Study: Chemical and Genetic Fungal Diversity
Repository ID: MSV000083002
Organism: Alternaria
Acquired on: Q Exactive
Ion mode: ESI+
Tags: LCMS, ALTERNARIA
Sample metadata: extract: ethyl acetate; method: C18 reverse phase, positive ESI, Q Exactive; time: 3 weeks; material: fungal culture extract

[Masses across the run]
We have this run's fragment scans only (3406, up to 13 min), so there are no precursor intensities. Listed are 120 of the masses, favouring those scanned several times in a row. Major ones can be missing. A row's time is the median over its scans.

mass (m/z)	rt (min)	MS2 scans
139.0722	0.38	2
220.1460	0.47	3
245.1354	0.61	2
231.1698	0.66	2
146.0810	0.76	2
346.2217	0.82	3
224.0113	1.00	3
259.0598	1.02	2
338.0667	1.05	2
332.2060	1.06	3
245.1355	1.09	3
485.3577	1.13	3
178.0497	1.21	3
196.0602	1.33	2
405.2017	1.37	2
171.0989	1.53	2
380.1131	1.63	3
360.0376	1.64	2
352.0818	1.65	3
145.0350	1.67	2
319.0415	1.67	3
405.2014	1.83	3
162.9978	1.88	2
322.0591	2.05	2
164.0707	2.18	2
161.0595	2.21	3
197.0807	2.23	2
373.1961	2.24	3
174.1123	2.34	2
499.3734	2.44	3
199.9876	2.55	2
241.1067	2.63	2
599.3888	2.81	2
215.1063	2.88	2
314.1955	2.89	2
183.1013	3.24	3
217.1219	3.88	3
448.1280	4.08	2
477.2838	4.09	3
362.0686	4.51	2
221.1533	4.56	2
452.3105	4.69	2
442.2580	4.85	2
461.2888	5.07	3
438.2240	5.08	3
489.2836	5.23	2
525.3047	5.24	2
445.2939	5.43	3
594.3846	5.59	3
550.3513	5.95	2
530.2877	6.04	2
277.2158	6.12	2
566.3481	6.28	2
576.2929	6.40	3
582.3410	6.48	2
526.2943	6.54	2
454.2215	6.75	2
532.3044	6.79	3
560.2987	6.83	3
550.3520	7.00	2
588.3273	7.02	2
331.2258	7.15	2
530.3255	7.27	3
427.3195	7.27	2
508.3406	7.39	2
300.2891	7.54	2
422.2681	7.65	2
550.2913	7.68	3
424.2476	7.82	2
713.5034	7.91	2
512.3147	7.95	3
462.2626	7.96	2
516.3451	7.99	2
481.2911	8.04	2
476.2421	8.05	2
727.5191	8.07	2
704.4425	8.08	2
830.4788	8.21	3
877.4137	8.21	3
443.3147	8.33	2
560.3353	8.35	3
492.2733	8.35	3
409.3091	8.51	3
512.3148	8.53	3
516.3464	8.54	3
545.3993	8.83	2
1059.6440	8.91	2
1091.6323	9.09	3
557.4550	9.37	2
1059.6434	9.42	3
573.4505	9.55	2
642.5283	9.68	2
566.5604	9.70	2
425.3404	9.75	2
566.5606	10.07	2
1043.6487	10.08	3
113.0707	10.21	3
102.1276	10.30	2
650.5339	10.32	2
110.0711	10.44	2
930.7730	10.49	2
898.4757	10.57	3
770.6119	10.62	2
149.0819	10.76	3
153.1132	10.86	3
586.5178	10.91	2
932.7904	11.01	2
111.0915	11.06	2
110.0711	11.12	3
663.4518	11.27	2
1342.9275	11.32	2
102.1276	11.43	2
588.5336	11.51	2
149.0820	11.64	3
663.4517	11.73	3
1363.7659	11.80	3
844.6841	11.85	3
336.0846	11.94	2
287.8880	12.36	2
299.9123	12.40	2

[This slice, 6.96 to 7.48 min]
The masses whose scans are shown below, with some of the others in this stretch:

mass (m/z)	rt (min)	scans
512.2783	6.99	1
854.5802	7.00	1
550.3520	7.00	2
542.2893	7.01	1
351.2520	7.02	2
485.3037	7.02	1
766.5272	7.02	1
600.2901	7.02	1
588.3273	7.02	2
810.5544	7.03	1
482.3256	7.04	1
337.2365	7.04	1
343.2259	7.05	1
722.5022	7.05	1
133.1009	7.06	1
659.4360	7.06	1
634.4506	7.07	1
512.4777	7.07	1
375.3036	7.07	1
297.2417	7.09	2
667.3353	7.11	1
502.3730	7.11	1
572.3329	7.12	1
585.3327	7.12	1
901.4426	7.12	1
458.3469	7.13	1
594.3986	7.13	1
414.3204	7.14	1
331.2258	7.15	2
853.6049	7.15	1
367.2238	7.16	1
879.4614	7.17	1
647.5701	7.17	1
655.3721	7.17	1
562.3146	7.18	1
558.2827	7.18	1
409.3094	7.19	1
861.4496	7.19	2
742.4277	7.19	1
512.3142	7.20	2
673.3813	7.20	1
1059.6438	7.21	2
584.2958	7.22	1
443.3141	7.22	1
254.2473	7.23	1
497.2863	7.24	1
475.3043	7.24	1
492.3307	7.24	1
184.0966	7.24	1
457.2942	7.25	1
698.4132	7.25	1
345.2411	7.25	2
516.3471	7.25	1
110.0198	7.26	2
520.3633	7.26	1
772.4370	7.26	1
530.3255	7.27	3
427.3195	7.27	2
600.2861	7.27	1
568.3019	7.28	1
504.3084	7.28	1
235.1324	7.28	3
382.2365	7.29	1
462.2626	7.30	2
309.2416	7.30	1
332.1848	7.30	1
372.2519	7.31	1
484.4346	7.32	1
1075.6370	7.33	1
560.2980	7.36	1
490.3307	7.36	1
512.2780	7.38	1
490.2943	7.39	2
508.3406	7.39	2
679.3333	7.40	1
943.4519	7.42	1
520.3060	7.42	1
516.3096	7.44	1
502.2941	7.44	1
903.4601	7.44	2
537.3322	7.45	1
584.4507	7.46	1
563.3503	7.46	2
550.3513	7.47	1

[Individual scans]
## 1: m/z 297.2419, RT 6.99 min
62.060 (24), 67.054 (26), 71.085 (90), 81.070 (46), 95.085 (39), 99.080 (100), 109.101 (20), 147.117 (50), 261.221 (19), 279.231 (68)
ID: Ion formula C18H33O3+; adduct and structure open.
Peak formulas, by exact mass:
  67.054 C5H7+
  71.085 C5H11+
  81.070 C6H9+
  95.085 C7H11+
  99.080 C6H11O+ (C12H22O2 lost)
  109.101 C8H13+ (C10H20O3 lost)
  147.117 C11H15+
  261.221 C18H29O+ (2 H2O lost)
  279.231 C18H31O2+ (H2O lost)

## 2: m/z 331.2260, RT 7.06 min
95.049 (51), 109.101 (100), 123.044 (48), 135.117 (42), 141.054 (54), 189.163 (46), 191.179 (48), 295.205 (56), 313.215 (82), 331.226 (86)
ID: Ion formula C21H31O3+; adduct and structure open. Class: Prenol lipids.
Peak formulas, by exact mass:
  95.049 C6H7O+
  109.101 C8H13+
  123.044 C7H7O2+
  135.117 C10H15+ (C11H16O3 lost)
  141.054 C7H9O3+ (C14H22 lost)
  189.163 C14H21+ (C7H10O3 lost)
  191.179 C14H23+ (C7H8O3 lost)
  295.205 C21H27O+ (2 H2O lost)
  313.215 C21H29O2+ (H2O lost)
  331.226 C21H31O3+ (precursor)

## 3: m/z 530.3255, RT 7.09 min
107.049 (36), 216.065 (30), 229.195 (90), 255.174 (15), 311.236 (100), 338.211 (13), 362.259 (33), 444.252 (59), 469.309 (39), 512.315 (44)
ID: Ion formula C34H44NO4+; adduct and structure open.
Peak formulas, by exact mass:
  107.049 C7H7O+
  216.065 C12H10NO3+
  229.195 C17H25+
  255.174 C18H23O+
  311.236 C22H31O+
  338.211 C22H28NO2+ (C12H16O2 lost)
  362.259 C26H34O+•
  444.252 C29H34NO3+ (C5H10O lost)
  469.309 C33H41O2+ (CH3NO2 lost)
  512.315 C34H42NO3+ (H2O lost)

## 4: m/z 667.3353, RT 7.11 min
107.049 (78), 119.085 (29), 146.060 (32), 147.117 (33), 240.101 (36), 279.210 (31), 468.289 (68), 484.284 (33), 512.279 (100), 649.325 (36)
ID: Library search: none. Ranked ion formulas (unconfirmed): C38H46F3N2O5+ 0.66; C32H51N4O9S+ 0.21; C40H47N2O7+ 0.08. If right, neutral C38H45F3N2O5, [M+H]+. If C38H46F3N2O5+: assigned product ions: 649.325 C38H44F3N2O4+, 279.210 C21H27+, 240.101 C15H14NO2+, 147.117 C11H15+, 146.060 C9H8NO+, 119.085 C9H11+, 107.049 C7H7O+. Losses from the precursor: H2O to 649.325.

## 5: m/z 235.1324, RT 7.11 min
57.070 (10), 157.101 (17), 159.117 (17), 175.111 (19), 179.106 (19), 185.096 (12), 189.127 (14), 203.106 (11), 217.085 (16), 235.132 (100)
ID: Ion formula C14H19O3+; adduct and structure open. Class: Pyrans.
Peak formulas, by exact mass:
  57.070 C4H9+ (C10H10O3 lost)
  157.101 C12H13+ (C2H6O3 lost)
  159.117 C12H15+ (C2H4O3 lost)
  175.111 C12H15O+ (C2H4O2 lost)
  179.106 C11H15O2+ (C3H4O lost)
  185.096 C13H13O+
  189.127 C13H17O+ (CH2O2 lost)
  203.106 C13H15O2+ (CH4O lost)
  235.132 C14H19O3+ (precursor)

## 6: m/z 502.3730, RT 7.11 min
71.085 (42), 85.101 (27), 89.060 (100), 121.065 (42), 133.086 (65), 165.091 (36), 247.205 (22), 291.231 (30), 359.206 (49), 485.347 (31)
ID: C27H52NO7+; most likely C27H48O7 as [M+NH4]+. No structure assigned. Class: Benzene and substituted derivatives.
Peak formulas, by exact mass:
  71.085 C5H11+
  85.101 C6H13+
  121.065 C8H9O+
  165.091 C10H13O2+
  247.205 C17H27O+
  359.206 C18H31O7+ (C9H21N lost)
  485.347 C27H49O7+ (NH3 lost)
Possible structures for C27H48O7 [M+NH4]+ (probability):
  CCCCCCC(C)(C)c1ccc(OCCOCCOCCOCCOCCOCCO)cc1 (0.21)
  CCCCCCCCCc1ccc(OCCOCCOCCOCCOCCOCCO)cc1 (0.14)
  something else (0.65)

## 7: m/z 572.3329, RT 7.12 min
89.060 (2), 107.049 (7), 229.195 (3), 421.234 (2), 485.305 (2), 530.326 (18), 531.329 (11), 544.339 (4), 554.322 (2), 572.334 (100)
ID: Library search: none. No formula scored well. Losses from the precursor: H2O to 554.322, CO to 544.339. By mass alone: 107.049 C7H7O+, 89.060 C4H9O2+.

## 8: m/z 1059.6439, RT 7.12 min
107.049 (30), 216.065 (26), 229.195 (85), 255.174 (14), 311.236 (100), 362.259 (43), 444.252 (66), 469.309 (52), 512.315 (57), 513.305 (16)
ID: Ion formula C68H87N2O8+; adduct and structure open. This ion alone may not settle the call.
Peak formulas, by exact mass:
  107.049 C7H7O+
  216.065 C12H10NO3+
  229.195 C17H25+
  255.174 C18H23O+
  311.236 C22H31O+
  362.259 C26H34O+•
  444.252 C29H34NO3+
  469.309 C33H41O2+
  512.315 C34H42NO3+

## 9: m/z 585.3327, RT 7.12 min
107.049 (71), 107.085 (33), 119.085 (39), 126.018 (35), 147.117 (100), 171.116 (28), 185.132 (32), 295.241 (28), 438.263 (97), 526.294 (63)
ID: Best ion formula, uncertain: C36H45N2O5+. This ion alone may not settle the call.
Peak formulas, by exact mass:
  107.049 C7H7O+
  107.085 C8H11+
  119.085 C9H11+
  126.018 C5H4NO3+
  147.117 C11H15+
  171.116 C13H15+
  185.132 C14H17+
  295.241 C22H31+
  438.263 C27H36NO4+ (C9H9NO lost)
  526.294 C34H40NO4+ (C2H5NO lost)

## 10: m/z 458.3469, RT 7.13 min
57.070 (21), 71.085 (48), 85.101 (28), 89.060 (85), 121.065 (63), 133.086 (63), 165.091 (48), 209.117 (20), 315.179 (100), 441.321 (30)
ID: C25H48NO6+; most likely C25H44O6 as [M+NH4]+. No structure assigned. Class: Benzene and substituted derivatives.
Peak formulas, by exact mass:
  57.070 C4H9+
  71.085 C5H11+
  85.101 C6H13+
  121.065 C8H9O+
  165.091 C10H13O2+
  209.117 C12H17O3+
  315.179 C16H27O6+ (C9H21N lost)
  441.321 C25H45O6+ (NH3 lost)
Possible structures for C25H44O6 [M+NH4]+ (probability):
  CCCCCCC(C)(C)c1ccc(OCCOCCOCCOCCOCCO)cc1 (0.28)
  CCCCCCCCCc1ccc(OCCOCCOCCOCCOCCO)cc1 (0.14)
  something else (0.58)

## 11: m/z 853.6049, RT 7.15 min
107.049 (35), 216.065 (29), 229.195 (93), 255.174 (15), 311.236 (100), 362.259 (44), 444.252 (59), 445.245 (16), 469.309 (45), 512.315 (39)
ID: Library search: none. No formula scored well. By mass alone: 107.049 C7H7O+.

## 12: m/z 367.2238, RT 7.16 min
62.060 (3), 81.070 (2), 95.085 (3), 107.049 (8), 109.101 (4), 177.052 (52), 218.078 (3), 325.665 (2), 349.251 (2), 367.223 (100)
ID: C22H32NaO3+; most likely C22H32O3 as [M+Na]+. No structure assigned. A better scan would help confirm this.
Peak formulas, by exact mass:
  81.070 C6H9+
  95.085 C7H11+
  107.049 C7H7O+
  109.101 C8H13+
  177.052 C8H10NaO3+ (C14H22 lost)
  367.223 C22H32NaO3+ (precursor)

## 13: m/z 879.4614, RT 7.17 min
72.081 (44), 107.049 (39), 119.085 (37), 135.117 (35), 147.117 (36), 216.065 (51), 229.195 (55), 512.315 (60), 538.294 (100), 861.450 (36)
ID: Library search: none. No formula scored well. Losses from the precursor: H2O to 861.450. By mass alone: 147.117 C11H15+, 135.117 C10H15+, 119.085 C9H11+, 107.049 C7H7O+, 72.081 C4H10N+.

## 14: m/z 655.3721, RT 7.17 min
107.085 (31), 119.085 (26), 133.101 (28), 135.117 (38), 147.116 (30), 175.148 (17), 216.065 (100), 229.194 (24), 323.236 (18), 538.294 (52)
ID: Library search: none. Ranked ion formulas (unconfirmed): C40H51N2O6+ 0.15. By mass alone: 147.116 C11H15+, 135.117 C10H15+, 133.101 C10H13+, 119.085 C9H11+, 107.085 C8H11+.

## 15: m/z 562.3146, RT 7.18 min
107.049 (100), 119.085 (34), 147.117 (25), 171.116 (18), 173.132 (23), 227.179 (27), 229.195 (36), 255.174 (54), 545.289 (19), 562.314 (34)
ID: Best ion formula, uncertain: C34H44NO6+.
Peak formulas, by exact mass:
  107.049 C7H7O+
  119.085 C9H11+
  147.117 C11H15+
  171.116 C13H15+
  173.132 C13H17+
  227.179 C17H23+
  229.195 C17H25+
  255.174 C18H23O+
  545.289 C34H41O6+ (NH3 lost)
  562.314 C34H44NO6+ (precursor)

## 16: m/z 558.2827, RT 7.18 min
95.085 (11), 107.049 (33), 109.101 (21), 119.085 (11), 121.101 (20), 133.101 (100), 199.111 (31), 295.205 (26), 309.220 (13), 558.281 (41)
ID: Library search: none. Ranked ion formulas (unconfirmed): C27H45NO9P+ 0.60; C34H40NO6+ 0.37. If C27H45NO9P+: fragment formulas: 309.220 C22H29O+, 295.205 C21H27O+, 199.111 C14H15O+, 133.101 C10H13+, 119.085 C9H11+, 109.101 C8H13+, 107.049 C7H7O+, 95.085 C7H11+.

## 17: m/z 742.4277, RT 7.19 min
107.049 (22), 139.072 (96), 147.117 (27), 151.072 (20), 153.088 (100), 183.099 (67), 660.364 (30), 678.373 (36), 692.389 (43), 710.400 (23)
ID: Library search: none. No formula scored well. Losses from the precursor: CH4O to 710.400. By mass alone: 147.117 C11H15+, 107.049 C7H7O+.

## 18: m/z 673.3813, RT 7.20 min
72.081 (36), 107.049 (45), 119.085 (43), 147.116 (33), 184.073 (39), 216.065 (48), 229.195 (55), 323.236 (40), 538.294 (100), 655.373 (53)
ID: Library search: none. Ranked ion formulas (unconfirmed): C33H58N2O10P+ 0.30; C40H53N2O7+ 0.12. Losses from the precursor: H2O to 655.373. By mass alone: 147.116 C11H15+, 119.085 C9H11+, 107.049 C7H7O+, 72.081 C4H10N+.

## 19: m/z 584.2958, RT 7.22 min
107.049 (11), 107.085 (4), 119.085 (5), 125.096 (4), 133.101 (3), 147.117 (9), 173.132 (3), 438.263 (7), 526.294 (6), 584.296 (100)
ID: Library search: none. Ranked ion formulas (unconfirmed): C29H47NO9P+ 0.65; C31H42N3O8+ 0.28. If C29H47NO9P+: peaks explained: 438.263 C27H36NO4+, 173.132 C13H17+, 147.117 C11H15+, 133.101 C10H13+, 125.096 C8H13O+, 119.085 C9H11+, 107.085 C8H11+, 107.049 C7H7O+.

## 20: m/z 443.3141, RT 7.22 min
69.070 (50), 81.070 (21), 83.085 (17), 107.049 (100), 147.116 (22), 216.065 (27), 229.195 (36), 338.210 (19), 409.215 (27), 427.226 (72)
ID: Ion formula C28H43O4+; adduct and structure open. A better scan would help confirm this.
Peak formulas, by exact mass:
  69.070 C5H9+
  81.070 C6H9+
  83.085 C6H11+
  107.049 C7H7O+
  147.116 C11H15+
  229.195 C17H25+

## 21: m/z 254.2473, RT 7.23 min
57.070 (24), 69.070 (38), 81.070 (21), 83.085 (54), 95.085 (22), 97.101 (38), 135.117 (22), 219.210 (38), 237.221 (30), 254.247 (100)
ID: C16H32NO+; most likely C16H31NO as [M+H]+. No structure assigned. Class: Fatty Acyls.
Peak formulas, by exact mass:
  57.070 C4H9+ (C12H23NO lost)
  69.070 C5H9+ (C11H23NO lost)
  81.070 C6H9+ (C10H23NO lost)
  83.085 C6H11+ (C10H21NO lost)
  95.085 C7H11+ (C9H21NO lost)
  97.101 C7H13+ (C9H19NO lost)
  135.117 C10H15+
  219.210 C16H27+ (H2O + NH3 lost)
  237.221 C16H29O+ (NH3 lost)
  254.247 C16H32NO+ (precursor)

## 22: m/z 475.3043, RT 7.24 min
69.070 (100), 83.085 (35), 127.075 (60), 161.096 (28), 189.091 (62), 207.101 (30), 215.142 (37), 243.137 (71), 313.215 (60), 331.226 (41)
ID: C28H43O6+; most likely C28H42O6 as [M+H]+. No structure assigned. Class: Prenol lipids.
Peak formulas, by exact mass:
  69.070 C5H9+
  83.085 C6H11+
  127.075 C7H11O2+
  161.096 C11H13O+
  189.091 C12H13O2+
  207.101 C12H15O3+
  215.142 C15H19O+
  243.137 C16H19O2+
  313.215 C21H29O2+ (C7H14O4 lost)
  331.226 C21H31O3+ (C7H12O3 lost)

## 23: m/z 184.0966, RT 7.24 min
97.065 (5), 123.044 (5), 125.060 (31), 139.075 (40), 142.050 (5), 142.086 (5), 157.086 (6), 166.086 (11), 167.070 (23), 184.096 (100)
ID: C9H14NO3+; most likely C9H13NO3 as [M+H]+. No structure assigned.
Peak formulas, by exact mass:
  97.065 C6H9O+ (C3H5NO2 lost)
  123.044 C7H7O2+ (C2H7NO lost)
  125.060 C7H9O2+ (C2H5NO lost)
  139.075 C8H11O2+ (CH3NO lost)
  142.050 C6H8NO3+ (C3H6 lost)
  142.086 C7H12NO2+ (C2H2O lost)
  157.086 C8H13O3+ (HCN lost)
  166.086 C9H12NO2+ (H2O lost)
  167.070 C9H11O3+ (NH3 lost)
  184.096 C9H14NO3+ (precursor)
Possible structures for C9H13NO3 [M+H]+ (probability):
  3-Aipta, CC(=O)C1=C(O)C(C(C)C)NC1=O (0.15)
  something else (0.85)

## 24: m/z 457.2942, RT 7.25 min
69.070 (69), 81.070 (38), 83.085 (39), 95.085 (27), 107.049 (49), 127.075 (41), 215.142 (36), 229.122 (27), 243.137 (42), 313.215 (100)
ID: C28H41O5+; most likely C28H40O5 as [M+H]+. No structure assigned.
Peak formulas, by exact mass:
  69.070 C5H9+
  81.070 C6H9+
  83.085 C6H11+
  95.085 C7H11+
  107.049 C7H7O+
  127.075 C7H11O2+
  215.142 C15H19O+
  229.122 C15H17O2+
  243.137 C16H19O2+
  313.215 C21H29O2+ (C7H12O3 lost)

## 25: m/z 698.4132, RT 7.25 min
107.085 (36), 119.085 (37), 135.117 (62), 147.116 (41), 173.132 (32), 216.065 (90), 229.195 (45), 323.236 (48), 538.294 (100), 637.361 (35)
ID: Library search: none. No formula scored well. By mass alone: 173.132 C13H17+, 147.116 C11H15+, 135.117 C10H15+, 119.085 C9H11+, 107.085 C8H11+.

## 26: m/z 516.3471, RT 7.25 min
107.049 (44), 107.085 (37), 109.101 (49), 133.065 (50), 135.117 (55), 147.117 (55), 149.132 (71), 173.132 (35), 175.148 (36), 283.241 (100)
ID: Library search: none. Ranked ion formulas (unconfirmed): C34H46NO3+ 0.77. If C34H46NO3+: fragments: 283.241 C21H31+, 175.148 C13H19+, 173.132 C13H17+, 149.132 C11H17+, 147.117 C11H15+, 135.117 C10H15+, 133.065 C9H9O+, 109.101 C8H13+, 107.085 C8H11+, 107.049 C7H7O+.

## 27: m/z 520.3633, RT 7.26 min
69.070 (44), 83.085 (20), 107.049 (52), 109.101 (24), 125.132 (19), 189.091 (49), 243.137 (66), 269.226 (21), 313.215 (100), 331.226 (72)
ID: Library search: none. Ranked ion formulas (unconfirmed): C30H50NO6+ 0.43. By mass alone: 125.132 C9H17+, 109.101 C8H13+, 107.049 C7H7O+, 83.085 C6H11+, 69.070 C5H9+.

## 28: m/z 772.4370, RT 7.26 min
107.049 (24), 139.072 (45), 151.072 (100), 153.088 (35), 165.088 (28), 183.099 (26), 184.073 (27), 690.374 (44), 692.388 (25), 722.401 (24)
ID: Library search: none. No formula scored well. By mass alone: 107.049 C7H7O+.

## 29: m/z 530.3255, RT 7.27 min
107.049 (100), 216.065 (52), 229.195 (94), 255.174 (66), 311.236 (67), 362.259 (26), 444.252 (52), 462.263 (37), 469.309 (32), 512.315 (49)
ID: Ion formula C34H44NO4+; adduct and structure open.
Peak formulas, by exact mass:
  107.049 C7H7O+
  216.065 C12H10NO3+
  229.195 C17H25+
  255.174 C18H23O+
  311.236 C22H31O+
  362.259 C26H34O+•
  444.252 C29H34NO3+ (C5H10O lost)
  462.263 C29H36NO4+ (C5H8 lost)
  469.309 C33H41O2+ (CH3NO2 lost)
  512.315 C34H42NO3+ (H2O lost)

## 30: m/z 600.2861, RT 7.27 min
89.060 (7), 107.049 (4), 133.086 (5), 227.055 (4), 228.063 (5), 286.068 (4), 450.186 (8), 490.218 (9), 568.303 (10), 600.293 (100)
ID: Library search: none. No formula scored well. By mass alone: 133.086 C6H13O3+, 107.049 C7H7O+, 89.060 C4H9O2+. Often a marker: 133.086 (polyethylene glycol unit), 89.060 (polyethylene glycol unit); isomers are possible.

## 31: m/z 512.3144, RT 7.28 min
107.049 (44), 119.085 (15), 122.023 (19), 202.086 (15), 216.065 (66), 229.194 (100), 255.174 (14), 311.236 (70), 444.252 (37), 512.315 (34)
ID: C34H42NO3+; most likely C34H41NO3 as [M+H]+. No structure assigned.
Peak formulas, by exact mass:
  107.049 C7H7O+
  119.085 C9H11+
  122.023 C6H4NO2+
  202.086 C12H12NO2+
  216.065 C12H10NO3+
  229.194 C17H25+
  255.174 C18H23O+
  311.236 C22H31O+
  444.252 C29H34NO3+ (C5H8 lost)
  512.315 C34H42NO3+ (precursor)
Possible structures for C34H41NO3 [M+H]+ (probability):
  CC1=CC2(C)C(=C(C)C3C4CC(C)CC(C)C4C4Oc5ccc(cc5)CC5C=C(C(=O)C2C43)C(O)=N5)C1C (in silico) (0.06)
  C=CC(C)=CC1(C)C=C(C)C2C3CC(C)CC(C)C3C3Oc4ccc(cc4)CC4C=C(C(=O)N4)C(=O)C1C32 (in silico) (0.04)
  something else (0.90)

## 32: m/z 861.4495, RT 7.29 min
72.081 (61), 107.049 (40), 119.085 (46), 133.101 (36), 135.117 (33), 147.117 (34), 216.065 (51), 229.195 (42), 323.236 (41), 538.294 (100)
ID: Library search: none. No formula scored well. By mass alone: 147.117 C11H15+, 135.117 C10H15+, 133.101 C10H13+, 119.085 C9H11+, 107.049 C7H7O+, 72.081 C4H10N+.

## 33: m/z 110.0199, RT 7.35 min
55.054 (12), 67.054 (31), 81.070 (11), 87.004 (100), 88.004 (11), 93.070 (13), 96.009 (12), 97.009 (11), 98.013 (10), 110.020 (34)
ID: Reads as inorganic or metal-containing ion. A better scan would help confirm this.

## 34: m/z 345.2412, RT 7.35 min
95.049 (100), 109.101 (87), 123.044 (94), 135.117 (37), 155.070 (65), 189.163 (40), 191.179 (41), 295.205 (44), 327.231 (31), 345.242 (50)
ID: Ion formula C22H33O3+; adduct and structure open. Class: Prenol lipids.
Peak formulas, by exact mass:
  95.049 C6H7O+
  109.101 C8H13+
  123.044 C7H7O2+
  135.117 C10H15+
  155.070 C8H11O3+ (C14H22 lost)
  189.163 C14H21+ (C8H12O3 lost)
  191.179 C14H23+ (C8H10O3 lost)
  295.205 C21H27O+
  327.231 C22H31O2+ (H2O lost)
  345.242 C22H33O3+ (precursor)

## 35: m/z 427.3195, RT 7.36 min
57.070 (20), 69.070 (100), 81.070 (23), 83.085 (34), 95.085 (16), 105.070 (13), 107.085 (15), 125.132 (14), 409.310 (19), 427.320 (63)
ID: Level 3: related to the [M+H]+ ion of Ergosterol peroxide, CC(C)C(C)C=CC(C)C1CCC2C1(C)CCC1C23C=CC2(CC(O)CCC12C)OO3, with -H2 (-2.0157 Da). That gives C28H42O3 ([M+H]+). The scaffold is a hypothesis.
Peak formulas, by exact mass:
  57.070 C4H9+
  69.070 C5H9+
  81.070 C6H9+
  83.085 C6H11+
  95.085 C7H11+
  105.070 C8H9+
  107.085 C8H11+
  409.310 C28H41O2+ (H2O lost)
  427.320 C28H43O3+ (precursor)

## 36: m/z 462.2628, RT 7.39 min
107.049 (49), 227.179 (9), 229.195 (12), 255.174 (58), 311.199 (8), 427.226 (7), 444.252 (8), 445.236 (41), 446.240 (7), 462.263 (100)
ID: Ion formula C29H36NO4+; adduct and structure open.
Peak formulas, by exact mass:
  107.049 C7H7O+
  227.179 C17H23+
  229.195 C17H25+
  255.174 C18H23O+
  311.199 C21H27O2+ (C8H9NO2 lost)
  427.226 C29H31O3+ (H2O + NH3 lost)
  444.252 C29H34NO3+ (H2O lost)
  445.236 C29H33O4+ (NH3 lost)
  462.263 C29H36NO4+ (precursor)

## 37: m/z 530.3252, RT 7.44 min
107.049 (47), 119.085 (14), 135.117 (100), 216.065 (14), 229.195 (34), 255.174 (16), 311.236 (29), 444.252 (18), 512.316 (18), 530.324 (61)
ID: C34H44NO4+; most likely C34H43NO4 as [M+H]+. No structure assigned.
Peak formulas, by exact mass:
  107.049 C7H7O+
  119.085 C9H11+
  135.117 C10H15+
  216.065 C12H10NO3+
  229.195 C17H25+
  255.174 C18H23O+
  311.236 C22H31O+
  444.252 C29H34NO3+ (C5H10O lost)
  512.316 C34H42NO3+ (H2O lost)
  530.324 C34H44NO4+ (precursor)

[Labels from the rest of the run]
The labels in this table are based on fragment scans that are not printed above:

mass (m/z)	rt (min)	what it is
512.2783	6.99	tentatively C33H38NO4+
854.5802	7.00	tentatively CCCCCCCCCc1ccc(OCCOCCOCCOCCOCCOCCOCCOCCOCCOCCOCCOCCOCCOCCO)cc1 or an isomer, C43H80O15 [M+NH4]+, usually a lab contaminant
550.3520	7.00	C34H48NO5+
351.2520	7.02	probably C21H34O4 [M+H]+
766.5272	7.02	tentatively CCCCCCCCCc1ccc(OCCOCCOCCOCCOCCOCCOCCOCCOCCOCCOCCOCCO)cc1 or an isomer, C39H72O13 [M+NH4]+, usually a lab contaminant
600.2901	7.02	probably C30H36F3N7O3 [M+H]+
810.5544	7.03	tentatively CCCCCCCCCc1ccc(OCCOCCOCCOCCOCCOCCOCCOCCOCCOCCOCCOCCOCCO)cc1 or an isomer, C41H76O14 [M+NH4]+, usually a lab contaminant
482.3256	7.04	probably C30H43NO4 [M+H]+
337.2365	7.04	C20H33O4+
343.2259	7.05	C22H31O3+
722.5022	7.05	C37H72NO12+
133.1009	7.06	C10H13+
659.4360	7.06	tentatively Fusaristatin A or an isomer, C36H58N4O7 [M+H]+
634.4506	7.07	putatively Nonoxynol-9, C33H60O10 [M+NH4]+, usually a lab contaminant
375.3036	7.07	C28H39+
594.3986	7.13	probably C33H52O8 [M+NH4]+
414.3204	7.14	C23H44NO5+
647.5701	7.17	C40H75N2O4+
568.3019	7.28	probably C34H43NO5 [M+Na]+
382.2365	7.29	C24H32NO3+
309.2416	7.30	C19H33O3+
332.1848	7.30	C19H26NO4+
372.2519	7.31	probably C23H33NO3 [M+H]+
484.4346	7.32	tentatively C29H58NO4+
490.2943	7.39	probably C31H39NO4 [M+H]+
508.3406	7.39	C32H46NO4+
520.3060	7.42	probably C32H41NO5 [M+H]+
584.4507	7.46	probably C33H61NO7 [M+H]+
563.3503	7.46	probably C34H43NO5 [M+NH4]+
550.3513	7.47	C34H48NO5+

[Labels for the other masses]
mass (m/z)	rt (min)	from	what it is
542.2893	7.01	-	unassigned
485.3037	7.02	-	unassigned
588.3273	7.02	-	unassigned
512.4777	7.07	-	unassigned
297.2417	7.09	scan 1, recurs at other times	C18H33O3+ (perhaps background, or a peak's tail)
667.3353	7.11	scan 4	unassigned
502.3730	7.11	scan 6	probably C27H48O7 [M+NH4]+
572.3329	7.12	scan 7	unassigned
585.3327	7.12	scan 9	tentatively C36H45N2O5+
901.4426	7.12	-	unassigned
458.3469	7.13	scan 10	probably C25H44O6 [M+NH4]+
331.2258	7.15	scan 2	C21H31O3+
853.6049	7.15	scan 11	unassigned
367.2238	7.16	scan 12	probably C22H32O3 [M+Na]+
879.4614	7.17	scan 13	unassigned
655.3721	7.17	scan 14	unassigned
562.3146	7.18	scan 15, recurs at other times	tentatively C34H44NO6+ (perhaps background, or a peak's tail)
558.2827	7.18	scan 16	unassigned
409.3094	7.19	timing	probably [M+H-H2O]+ of the molecule that gives 427.3195 (C28H42O3)
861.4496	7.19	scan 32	unassigned
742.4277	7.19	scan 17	unassigned
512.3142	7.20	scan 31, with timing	probably [M+H-H2O]+ of the molecule that gives 530.3255 (C34H43NO4)
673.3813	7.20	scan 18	unassigned
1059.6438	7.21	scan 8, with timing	probably [2M+H]+ of the molecule that gives 530.3255 (C34H43NO4)
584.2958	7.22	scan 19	unassigned
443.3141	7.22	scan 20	probably C28H43O4+
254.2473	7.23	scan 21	probably C16H31NO [M+H]+
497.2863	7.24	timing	probably [M+Na]+ of the molecule that gives 475.3043 (C28H42O6)
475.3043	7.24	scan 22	probably C28H42O6 [M+H]+
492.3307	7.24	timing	probably [M+NH4]+ of the molecule that gives 475.3043 (C28H42O6)
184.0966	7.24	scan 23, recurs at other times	probably C9H13NO3 [M+H]+ (perhaps background, or a peak's tail)
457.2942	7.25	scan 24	probably C28H40O5 [M+H]+
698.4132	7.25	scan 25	unassigned
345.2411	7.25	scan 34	C22H33O3+
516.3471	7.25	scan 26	unassigned
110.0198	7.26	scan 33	probably an inorganic or metal-containing ion
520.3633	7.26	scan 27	unassigned
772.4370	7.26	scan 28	unassigned
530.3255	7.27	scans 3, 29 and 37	probably C34H43NO4 [M+H]+
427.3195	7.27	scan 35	probably C28H42O3 [M+H]+
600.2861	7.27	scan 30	unassigned
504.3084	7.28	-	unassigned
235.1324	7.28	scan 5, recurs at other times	C14H19O3+ (perhaps background, or a peak's tail)
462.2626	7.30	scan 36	C29H36NO4+
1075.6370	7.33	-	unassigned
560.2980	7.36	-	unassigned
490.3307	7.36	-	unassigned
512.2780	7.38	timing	probably [M+Na]+ of the molecule that gives 490.2943 (C31H39NO4)
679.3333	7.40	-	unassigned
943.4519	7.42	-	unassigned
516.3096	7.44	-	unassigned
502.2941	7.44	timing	probably [M+H-H2O]+ of the molecule that gives 520.3060 (C32H41NO5)
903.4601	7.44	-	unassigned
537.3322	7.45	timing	probably [M+NH4]+ of the molecule that gives 520.3060 (C32H41NO5)

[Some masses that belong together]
- At 7.24 min, 3 masses probably come from one molecule, C28H42O6: 475.3043 [M+H]+, 497.2863 [M+Na]+ and 492.3307 [M+NH4]+.
- At 7.27 min, 3 masses probably come from one molecule, C34H43NO4: 530.3255 [M+H]+, 512.3142 [M+H-H2O]+ and 1059.6438 [2M+H]+.
- At 7.27 min, 2 masses probably come from one molecule, C28H42O3: 427.3195 [M+H]+ and 409.3094 [M+H-H2O]+.
- At 7.39 min, 2 masses probably come from one molecule, C31H39NO4: 490.2943 [M+H]+ and 512.2780 [M+Na]+.
- At 7.42 min, 3 masses probably come from one molecule, C32H41NO5: 520.3060 [M+H]+, 537.3322 [M+NH4]+ and 502.2941 [M+H-H2O]+.